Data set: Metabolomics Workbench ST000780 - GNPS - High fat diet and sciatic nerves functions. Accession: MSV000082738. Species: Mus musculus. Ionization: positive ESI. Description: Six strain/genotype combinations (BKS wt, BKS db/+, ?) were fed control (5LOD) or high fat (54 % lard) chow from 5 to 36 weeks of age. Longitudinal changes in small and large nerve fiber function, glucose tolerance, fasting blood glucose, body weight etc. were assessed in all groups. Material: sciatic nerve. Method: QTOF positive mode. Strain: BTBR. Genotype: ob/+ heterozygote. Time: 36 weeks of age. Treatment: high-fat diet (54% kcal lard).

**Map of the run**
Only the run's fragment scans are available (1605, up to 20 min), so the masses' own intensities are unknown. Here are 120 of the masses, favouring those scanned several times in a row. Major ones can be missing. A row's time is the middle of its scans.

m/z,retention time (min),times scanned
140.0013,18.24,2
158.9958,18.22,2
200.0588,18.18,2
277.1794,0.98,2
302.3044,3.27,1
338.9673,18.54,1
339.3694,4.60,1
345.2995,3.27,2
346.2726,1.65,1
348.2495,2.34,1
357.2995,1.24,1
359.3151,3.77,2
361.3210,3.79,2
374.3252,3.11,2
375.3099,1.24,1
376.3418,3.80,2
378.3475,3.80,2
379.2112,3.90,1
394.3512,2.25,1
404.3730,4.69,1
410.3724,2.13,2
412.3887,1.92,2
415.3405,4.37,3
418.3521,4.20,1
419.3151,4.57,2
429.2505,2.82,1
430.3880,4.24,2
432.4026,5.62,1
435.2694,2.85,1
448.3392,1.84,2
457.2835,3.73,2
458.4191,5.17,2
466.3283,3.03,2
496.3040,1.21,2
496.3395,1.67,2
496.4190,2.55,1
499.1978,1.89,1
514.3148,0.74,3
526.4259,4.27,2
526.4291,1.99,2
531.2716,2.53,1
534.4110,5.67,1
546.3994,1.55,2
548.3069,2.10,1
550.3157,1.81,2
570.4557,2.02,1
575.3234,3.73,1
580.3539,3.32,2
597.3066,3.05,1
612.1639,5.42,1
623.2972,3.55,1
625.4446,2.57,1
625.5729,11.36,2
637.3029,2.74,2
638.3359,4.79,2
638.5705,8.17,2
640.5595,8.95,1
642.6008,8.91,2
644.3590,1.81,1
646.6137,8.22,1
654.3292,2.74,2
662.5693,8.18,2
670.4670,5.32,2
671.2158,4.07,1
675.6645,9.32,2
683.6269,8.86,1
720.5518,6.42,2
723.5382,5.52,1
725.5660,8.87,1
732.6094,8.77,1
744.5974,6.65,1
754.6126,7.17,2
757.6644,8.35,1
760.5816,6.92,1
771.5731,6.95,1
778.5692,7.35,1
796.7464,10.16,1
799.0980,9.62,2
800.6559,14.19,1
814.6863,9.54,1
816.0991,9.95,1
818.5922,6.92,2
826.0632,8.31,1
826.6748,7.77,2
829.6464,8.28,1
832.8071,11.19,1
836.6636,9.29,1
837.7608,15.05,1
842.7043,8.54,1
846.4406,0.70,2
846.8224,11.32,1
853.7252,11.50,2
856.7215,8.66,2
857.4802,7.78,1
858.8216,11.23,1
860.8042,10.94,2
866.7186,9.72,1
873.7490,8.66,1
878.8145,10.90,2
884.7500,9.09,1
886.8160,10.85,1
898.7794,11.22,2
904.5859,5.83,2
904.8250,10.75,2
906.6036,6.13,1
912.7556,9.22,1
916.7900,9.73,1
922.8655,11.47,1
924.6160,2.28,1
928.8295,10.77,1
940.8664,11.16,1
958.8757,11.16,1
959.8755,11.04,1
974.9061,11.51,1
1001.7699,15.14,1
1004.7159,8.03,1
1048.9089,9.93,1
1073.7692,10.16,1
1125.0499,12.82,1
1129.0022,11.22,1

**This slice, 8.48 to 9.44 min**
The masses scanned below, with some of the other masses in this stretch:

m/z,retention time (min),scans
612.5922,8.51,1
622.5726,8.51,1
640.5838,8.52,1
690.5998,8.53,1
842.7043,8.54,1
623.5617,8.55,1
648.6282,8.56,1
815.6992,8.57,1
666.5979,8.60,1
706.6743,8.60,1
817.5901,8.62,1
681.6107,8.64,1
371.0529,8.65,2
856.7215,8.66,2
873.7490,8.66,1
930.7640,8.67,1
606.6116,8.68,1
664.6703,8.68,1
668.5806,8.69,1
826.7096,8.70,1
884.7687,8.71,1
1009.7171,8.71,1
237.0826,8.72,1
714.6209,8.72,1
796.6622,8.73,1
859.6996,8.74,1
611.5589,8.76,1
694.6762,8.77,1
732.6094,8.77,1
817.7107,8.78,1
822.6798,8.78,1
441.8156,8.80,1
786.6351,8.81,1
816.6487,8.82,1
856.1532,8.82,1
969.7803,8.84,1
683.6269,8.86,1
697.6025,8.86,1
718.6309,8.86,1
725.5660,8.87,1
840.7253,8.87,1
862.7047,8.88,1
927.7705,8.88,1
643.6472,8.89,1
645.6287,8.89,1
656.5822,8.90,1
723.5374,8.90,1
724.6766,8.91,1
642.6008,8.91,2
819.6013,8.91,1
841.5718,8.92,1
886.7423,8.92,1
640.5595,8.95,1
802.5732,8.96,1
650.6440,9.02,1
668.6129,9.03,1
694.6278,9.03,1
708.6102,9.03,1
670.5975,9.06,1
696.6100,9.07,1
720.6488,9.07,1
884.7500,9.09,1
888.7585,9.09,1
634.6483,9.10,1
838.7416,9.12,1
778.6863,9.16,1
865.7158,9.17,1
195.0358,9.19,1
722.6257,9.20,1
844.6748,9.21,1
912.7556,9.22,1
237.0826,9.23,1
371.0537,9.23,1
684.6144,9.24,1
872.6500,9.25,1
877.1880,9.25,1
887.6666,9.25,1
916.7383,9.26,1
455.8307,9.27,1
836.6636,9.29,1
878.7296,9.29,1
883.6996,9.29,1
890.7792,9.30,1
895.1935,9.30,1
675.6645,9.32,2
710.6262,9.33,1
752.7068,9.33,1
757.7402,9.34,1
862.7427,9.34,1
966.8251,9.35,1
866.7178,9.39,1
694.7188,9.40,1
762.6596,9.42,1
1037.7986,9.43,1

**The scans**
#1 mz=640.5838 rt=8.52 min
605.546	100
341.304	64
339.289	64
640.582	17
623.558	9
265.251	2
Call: Fragments are those of a diacylglycerol. Mass fits DG 18:0_18:1, C39H74O5, as [M+NH4]+.
Peak formulas, by exact mass:
- m/z 339.289 C21H39O3+
- m/z 341.304 C21H41O3+
- m/z 623.558 C39H75O5+ loss of NH3
- m/z 640.582 C39H78NO5+ (precursor)

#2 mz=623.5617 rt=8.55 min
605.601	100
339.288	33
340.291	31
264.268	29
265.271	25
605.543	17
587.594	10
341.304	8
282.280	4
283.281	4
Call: Comes out with scan 1, and the two masses fit one molecule, C39H74O5, as [M+NH4]+ there and [M+H]+ here. The ion is then C39H75O5+.

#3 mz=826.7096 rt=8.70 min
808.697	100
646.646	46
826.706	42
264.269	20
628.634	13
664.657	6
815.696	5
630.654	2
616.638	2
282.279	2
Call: Ion formula C49H96NO8+; adduct and structure open.

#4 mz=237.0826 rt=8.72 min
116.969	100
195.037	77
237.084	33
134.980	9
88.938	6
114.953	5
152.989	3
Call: Likely inorganic or metal-containing ion. (p = 0.93)

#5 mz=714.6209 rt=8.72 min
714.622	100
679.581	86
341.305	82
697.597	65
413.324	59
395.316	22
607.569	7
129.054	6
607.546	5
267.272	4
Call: Ion formula C42H84NO7+; adduct and structure open. (p = 1.00).
Peak formulas, by exact mass:
- m/z 129.054 C6H9O3+
- m/z 341.305 C21H41O3+
- m/z 413.324 C24H45O5+
- m/z 607.569 C39H75O4+
- m/z 697.597 C42H81O7+ loss of NH3
- m/z 714.622 C42H84NO7+ (precursor)

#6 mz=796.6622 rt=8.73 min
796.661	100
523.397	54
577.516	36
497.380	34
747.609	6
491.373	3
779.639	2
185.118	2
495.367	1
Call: Likely formula C47H86O8 ([M+NH4]+, ion C47H90NO8+). (p = 0.97). Likely class: Glycerolipids.
Peak formulas, by exact mass:
- m/z 523.397 C31H55O6+
- m/z 577.516 C37H69O4+
- m/z 747.609 C46H83O7+
- m/z 796.661 C47H90NO8+ (precursor)
Chance of each structure for C47H86O8 [M+NH4]+:
- CCCCCCCCC=CCCCCCCCC(=O)OCC(COC(=O)CCCCCCCCCCCCCCC)OC(=O)CCCCCCCC(=O)OC (in silico), p=0.10
- CCCCCCCCC=CCCCCCCCC(=O)OC(COC(=O)CCCCCCCCCCCCCCC)COC(=O)CCCCCCCC(=O)OC (in silico), p=0.08
- not listed, p=0.82

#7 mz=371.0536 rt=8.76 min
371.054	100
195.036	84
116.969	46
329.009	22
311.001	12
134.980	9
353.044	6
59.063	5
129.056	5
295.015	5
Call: Likely metal adduct ion. (p = 0.78)

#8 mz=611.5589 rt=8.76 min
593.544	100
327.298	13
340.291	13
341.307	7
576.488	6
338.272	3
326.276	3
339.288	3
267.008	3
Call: Best ion formula, uncertain: C38H75O5+. This ion alone may not settle the call.

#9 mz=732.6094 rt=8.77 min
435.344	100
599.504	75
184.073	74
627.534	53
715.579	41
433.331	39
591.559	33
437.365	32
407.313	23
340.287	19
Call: Formula only (level 4): ion C45H82NO6+; adduct uncertain.
Peak formulas, by exact mass:
- m/z 340.287 C20H38NO3+
- m/z 433.331 C27H45O4+
- m/z 437.365 C27H49O4+
- m/z 599.504 C39H67O4+
- m/z 627.534 C41H71O4+

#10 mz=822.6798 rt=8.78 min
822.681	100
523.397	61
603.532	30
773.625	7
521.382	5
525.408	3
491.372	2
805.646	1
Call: Likely formula C49H88O8 ([M+NH4]+, ion C49H92NO8+). (p = 0.99).
Peak formulas, by exact mass:
- m/z 521.382 C31H53O6+
- m/z 523.397 C31H55O6+
- m/z 603.532 C39H71O4+
- m/z 773.625 C48H85O7+
- m/z 822.681 C49H92NO8+ (precursor)
Chance of each structure for C49H88O8 [M+NH4]+:
- CCCCCCCCC=CCCCCCCCC(=O)OCC(COC(=O)CCCCCCCC=CCCCCCCCC)OC(=O)CCCCCCCC(=O)OC (in silico), p=0.07
- CCCCCCCCC=CCCCCCCCC(=O)OCC(COC(=O)CCCCCCCC(=O)OC)OC(=O)CCCCCCCC=CCCCCCCCC (in silico), p=0.06
- not listed, p=0.87

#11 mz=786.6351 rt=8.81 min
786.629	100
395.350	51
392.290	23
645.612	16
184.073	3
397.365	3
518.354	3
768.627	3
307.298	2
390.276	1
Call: Level 4: C45H89NO7P+.
Peak formulas, by exact mass:
- m/z 184.073 C5H15NO4P+
- m/z 392.290 C20H43NO4P+
- m/z 395.350 C25H47O3+
- m/z 397.365 C25H49O3+
- m/z 768.627 C45H87NO6P+ loss of H2O
- m/z 786.629 C45H89NO7P+ (precursor)

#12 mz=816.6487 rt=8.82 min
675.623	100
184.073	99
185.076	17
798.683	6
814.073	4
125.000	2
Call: Formula only (level 4): ion C46H91NO8P+; adduct uncertain.
Peak formulas, by exact mass:
- m/z 184.073 C5H15NO4P+

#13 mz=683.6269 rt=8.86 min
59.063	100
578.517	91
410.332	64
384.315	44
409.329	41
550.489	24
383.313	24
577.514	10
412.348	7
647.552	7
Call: Best ion formula, uncertain: C44H84NaO3+. This ion alone may not settle the call. Much of the strong signal is not assigned to this ion.

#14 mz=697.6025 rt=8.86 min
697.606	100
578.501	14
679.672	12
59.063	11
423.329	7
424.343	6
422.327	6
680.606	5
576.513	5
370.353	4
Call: Best ion formula, uncertain: C41H81N2O6+. This ion alone may not settle the call.

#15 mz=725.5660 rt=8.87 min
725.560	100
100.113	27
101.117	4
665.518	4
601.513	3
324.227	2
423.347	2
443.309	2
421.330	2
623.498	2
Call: Tentative formulas, best first: C41H77N2O8+, score 0.14. Low-mass fragments fit 100.113 C6H14N+.

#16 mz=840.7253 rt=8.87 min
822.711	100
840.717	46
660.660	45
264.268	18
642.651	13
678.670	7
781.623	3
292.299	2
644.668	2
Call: Ion formula C50H98NO8+; adduct and structure open.

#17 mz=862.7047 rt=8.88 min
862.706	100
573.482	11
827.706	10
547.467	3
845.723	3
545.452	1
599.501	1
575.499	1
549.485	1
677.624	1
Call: [M+Na]+ of HexCer 44:1;O2, C50H97NO8. This ion alone may not settle the call. (p = 0.92).
Peak formulas, by exact mass:
- m/z 545.452 C33H62NaO4+
- m/z 547.467 C33H64NaO4+
- m/z 573.482 C35H66NaO4+
- m/z 575.499 C35H68NaO4+
- m/z 599.501 C37H68NaO4+
- m/z 677.624 C47H81O2+
- m/z 862.706 C50H97NNaO8+ (precursor)

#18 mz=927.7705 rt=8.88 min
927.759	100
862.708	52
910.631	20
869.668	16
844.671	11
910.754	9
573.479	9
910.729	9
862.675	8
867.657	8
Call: Ion formula C57H103N2O7+; adduct and structure open. This ion alone may not settle the call.

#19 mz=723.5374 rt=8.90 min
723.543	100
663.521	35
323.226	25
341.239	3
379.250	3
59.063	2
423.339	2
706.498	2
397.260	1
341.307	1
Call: Tentative formulas, best first: C39H77N2NaO6P+, score 0.13. Losses from the precursor: C2H4O2 to 663.521.

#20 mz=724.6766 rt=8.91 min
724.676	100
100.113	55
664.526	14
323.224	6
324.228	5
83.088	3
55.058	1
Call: Tentative formulas, best first: C45H90NO5+, score 0.43. Low-mass fragments fit 100.113 C6H14N+.

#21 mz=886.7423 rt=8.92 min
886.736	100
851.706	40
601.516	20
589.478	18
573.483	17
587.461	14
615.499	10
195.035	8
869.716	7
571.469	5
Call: Losses from the precursor: NH3 to 869.716, H2O + NH3 to 851.706.

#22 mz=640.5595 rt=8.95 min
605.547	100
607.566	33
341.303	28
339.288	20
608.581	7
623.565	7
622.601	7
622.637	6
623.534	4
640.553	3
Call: Likely inorganic or metal-containing ion. (p = 0.80)

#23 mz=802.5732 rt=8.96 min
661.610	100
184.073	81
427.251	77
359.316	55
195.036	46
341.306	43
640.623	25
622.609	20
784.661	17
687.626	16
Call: Level 4: C47H81NO7P+.
Peak formulas, by exact mass:
- m/z 184.073 C5H15NO4P+
- m/z 341.306 C21H41O3+
- m/z 359.316 C21H43O4+
- m/z 622.609 C44H78O+•

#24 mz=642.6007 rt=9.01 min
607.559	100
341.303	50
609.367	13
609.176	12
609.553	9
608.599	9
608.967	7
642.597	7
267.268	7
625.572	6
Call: Best ion formula, uncertain: C39H80NO5+. This ion alone may not settle the call.

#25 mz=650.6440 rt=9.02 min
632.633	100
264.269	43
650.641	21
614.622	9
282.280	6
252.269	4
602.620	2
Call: Fragments are those of a ceramide. Mass fits Cer 18:1;O2/24:0, C42H83NO3, as [M+H]+. Double-bond positions are not determined.
Peak formulas, by exact mass:
- m/z 264.269 C18H34N+
- m/z 282.280 C18H36NO+
- m/z 614.622 C42H80NO+ loss of 2 H2O
- m/z 632.633 C42H82NO2+ loss of H2O
- m/z 650.641 C42H84NO3+ (precursor)

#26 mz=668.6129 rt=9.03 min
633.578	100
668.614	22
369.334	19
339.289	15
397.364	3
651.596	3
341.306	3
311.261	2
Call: Ion formula C41H82NO5+; adduct and structure open.

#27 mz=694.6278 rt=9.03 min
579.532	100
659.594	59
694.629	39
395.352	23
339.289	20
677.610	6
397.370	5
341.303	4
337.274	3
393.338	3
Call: The fragments point to diacylglycerol: DG 18:1_22:1, C43H80O5, [M+NH4]+.
Peak formulas, by exact mass:
- m/z 339.289 C21H39O3+
- m/z 395.352 C25H47O3+
- m/z 397.370 C25H49O3+
- m/z 579.532 C37H71O4+
- m/z 659.594 C43H79O4+ loss of H2O + NH3
- m/z 677.610 C43H81O5+ loss of NH3
- m/z 694.629 C43H84NO5+ (precursor)

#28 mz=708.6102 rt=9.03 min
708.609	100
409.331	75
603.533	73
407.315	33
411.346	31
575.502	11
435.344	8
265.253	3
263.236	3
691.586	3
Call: [M+NH4]+ of TG 40:2, C43H78O6 (rule-based lipid annotation).
Peak formulas, by exact mass:
- m/z 407.315 C25H43O4+
- m/z 409.331 C25H45O4+
- m/z 411.346 C25H47O4+
- m/z 435.344 C27H47O4+
- m/z 575.502 C37H67O4+
- m/z 603.533 C39H71O4+
- m/z 708.609 C43H82NO6+ (precursor)

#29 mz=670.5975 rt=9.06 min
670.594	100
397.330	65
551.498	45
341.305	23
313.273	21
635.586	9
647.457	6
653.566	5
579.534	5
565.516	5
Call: Lipid: TG 37:0 (C40H76O6, [M+NH4]+).
Peak formulas, by exact mass:
- m/z 313.273 C19H37O3+
- m/z 341.305 C21H41O3+
- m/z 397.330 C24H45O4+
- m/z 565.516 C36H69O4+
- m/z 579.534 C37H71O4+ loss of C3H9NO2
- m/z 670.594 C40H80NO6+ (precursor)

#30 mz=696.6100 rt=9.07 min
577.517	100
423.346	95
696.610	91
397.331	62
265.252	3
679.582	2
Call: Likely formula C42H78O6 ([M+NH4]+, ion C42H82NO6+). (p = 0.98).
Peak formulas, by exact mass:
- m/z 397.331 C24H45O4+
- m/z 423.346 C26H47O4+
- m/z 577.517 C37H69O4+
- m/z 696.610 C42H82NO6+ (precursor)

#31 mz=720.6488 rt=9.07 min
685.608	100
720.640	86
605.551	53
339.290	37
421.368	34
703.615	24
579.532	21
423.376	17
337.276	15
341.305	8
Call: Level 4: C45H86NO5+.
Peak formulas, by exact mass:
- m/z 337.276 C24H35N+•
- m/z 339.290 C21H39O3+
- m/z 341.305 C21H41O3+
- m/z 421.368 C27H49O3+
- m/z 579.532 C37H71O4+
- m/z 605.551 C39H73O4+

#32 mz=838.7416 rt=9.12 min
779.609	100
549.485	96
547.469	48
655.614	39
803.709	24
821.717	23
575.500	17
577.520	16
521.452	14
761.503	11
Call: Best ion formula, uncertain: C51H100NO7+.

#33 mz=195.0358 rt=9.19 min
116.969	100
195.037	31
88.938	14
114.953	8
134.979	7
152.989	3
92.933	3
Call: Likely inorganic or metal-containing ion. (p = 0.80)

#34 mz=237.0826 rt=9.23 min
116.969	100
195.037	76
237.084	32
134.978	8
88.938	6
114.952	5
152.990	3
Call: Likely inorganic or metal-containing ion. (p = 0.93)

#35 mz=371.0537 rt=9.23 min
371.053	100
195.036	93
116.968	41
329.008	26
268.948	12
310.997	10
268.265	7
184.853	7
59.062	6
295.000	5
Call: Likely metal adduct ion. (p = 0.78)

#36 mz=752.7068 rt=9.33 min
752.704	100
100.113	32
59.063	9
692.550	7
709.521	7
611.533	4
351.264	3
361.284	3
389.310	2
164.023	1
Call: Tentative formulas, best first: C47H94NO5+, score 0.30. Low-mass fragments fit 100.113 C6H14N+.

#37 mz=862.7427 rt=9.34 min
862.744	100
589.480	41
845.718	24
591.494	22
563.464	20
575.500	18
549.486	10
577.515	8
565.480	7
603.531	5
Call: Likely formula C53H96O7 ([M+NH4]+, ion C53H100NO7+). (p = 0.99).
Peak formulas, by exact mass:
- m/z 549.486 C35H65O4+
- m/z 563.464 C35H63O5+
- m/z 565.480 C35H65O5+
- m/z 589.480 C37H65O5+
- m/z 603.531 C39H71O4+
- m/z 845.718 C53H97O7+ loss of NH3
- m/z 862.744 C53H100NO7+ (precursor)

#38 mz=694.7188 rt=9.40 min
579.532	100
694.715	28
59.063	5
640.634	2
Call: Likely inorganic or metal-containing ion. A better scan would help confirm this. (p = 0.73)

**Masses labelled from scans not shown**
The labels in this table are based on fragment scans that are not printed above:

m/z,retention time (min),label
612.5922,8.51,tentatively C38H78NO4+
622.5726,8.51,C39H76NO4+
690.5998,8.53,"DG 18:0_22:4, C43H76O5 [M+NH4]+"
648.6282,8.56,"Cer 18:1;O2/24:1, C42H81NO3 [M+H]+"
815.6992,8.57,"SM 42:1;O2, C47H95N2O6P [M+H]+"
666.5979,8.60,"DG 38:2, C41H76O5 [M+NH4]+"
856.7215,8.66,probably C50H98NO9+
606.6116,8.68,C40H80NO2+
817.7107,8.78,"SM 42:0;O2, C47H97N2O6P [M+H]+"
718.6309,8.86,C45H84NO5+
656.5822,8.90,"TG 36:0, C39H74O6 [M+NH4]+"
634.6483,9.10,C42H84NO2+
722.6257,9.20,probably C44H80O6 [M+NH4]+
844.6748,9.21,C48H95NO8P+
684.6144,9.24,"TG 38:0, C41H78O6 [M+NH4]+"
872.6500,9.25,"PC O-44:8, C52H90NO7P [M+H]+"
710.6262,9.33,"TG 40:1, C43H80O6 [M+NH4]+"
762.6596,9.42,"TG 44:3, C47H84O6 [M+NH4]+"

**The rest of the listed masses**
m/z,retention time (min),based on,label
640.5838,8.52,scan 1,"DG 18:0_18:1, C39H74O5 [M+NH4]+"
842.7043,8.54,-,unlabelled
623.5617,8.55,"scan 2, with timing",probably [M+H]+ of the molecule that gives 640.5838 (DG 18:0_18:1)
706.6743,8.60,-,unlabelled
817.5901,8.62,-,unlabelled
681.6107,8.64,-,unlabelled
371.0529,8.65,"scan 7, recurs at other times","probably a metal adduct ion (perhaps background, or a peak's tail)"
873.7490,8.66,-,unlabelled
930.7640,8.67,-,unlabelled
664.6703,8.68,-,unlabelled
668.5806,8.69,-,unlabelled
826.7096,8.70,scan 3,probably C49H96NO8+
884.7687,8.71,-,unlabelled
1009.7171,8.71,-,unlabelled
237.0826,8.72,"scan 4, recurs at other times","probably an inorganic or metal-containing ion (perhaps background, or a peak's tail)"
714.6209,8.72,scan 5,C42H84NO7+
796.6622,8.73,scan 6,probably C47H86O8 [M+NH4]+
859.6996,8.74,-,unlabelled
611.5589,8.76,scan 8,tentatively C38H75O5+
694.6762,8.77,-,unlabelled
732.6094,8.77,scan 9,C45H82NO6+
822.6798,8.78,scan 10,probably C49H88O8 [M+NH4]+
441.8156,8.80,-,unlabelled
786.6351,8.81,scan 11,C45H89NO7P+
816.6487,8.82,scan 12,C46H91NO8P+
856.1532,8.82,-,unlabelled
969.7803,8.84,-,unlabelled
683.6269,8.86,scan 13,tentatively C44H84NaO3+ (the spectrum may be mixed)
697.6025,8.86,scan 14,tentatively C41H81N2O6+
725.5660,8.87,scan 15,unlabelled
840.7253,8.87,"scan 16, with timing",probably [M+H]+ of the molecule that gives 862.7047 (likely HexCer 44:1;O2)
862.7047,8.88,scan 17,"likely HexCer 44:1;O2, C50H97NO8 [M+Na]+"
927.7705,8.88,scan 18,probably C57H103N2O7+
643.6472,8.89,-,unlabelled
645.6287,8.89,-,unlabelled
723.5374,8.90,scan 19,unlabelled
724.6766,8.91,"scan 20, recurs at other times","unlabelled (perhaps background, or a peak's tail)"
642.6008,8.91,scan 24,tentatively C39H80NO5+
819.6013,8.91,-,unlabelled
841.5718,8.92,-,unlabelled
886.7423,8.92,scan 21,unlabelled
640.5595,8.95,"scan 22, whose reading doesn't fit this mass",unlabelled
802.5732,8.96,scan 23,C47H81NO7P+
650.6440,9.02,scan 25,"Cer 18:1;O2/24:0, C42H83NO3 [M+H]+"
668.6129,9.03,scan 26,probably C41H82NO5+
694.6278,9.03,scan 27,"DG 18:1_22:1, C43H80O5 [M+NH4]+"
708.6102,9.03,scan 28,"TG 40:2, C43H78O6 [M+NH4]+"
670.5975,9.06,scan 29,"TG 37:0, C40H76O6 [M+NH4]+"
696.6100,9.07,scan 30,probably C42H78O6 [M+NH4]+
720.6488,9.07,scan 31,C45H86NO5+
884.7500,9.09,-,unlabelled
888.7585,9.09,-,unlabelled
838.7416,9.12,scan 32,tentatively C51H100NO7+
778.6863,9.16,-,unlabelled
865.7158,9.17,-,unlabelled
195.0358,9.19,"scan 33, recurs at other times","probably an inorganic or metal-containing ion (perhaps background, or a peak's tail)"
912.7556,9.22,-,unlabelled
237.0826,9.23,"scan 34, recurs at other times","probably an inorganic or metal-containing ion (perhaps background, or a peak's tail)"
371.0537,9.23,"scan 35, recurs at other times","probably a metal adduct ion (perhaps background, or a peak's tail)"
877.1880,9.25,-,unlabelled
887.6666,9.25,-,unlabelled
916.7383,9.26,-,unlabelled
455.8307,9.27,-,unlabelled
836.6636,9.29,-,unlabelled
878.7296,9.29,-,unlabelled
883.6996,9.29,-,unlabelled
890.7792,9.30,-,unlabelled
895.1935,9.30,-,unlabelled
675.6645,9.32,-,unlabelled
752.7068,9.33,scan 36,unlabelled
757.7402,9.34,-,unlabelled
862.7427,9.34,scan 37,probably C53H96O7 [M+NH4]+
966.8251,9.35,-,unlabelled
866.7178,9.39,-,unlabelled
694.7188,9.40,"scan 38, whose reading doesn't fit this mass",unlabelled
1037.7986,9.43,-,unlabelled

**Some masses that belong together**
- At 8.52 min, 2 masses probably come from one molecule, DG 18:0_18:1 (C39H74O5): 640.5838 [M+NH4]+ and 623.5617 [M+H]+.
- At 8.88 min, 2 masses probably come from one molecule, likely HexCer 44:1;O2 (C50H97NO8): 862.7047 [M+Na]+ and 840.7253 [M+H]+.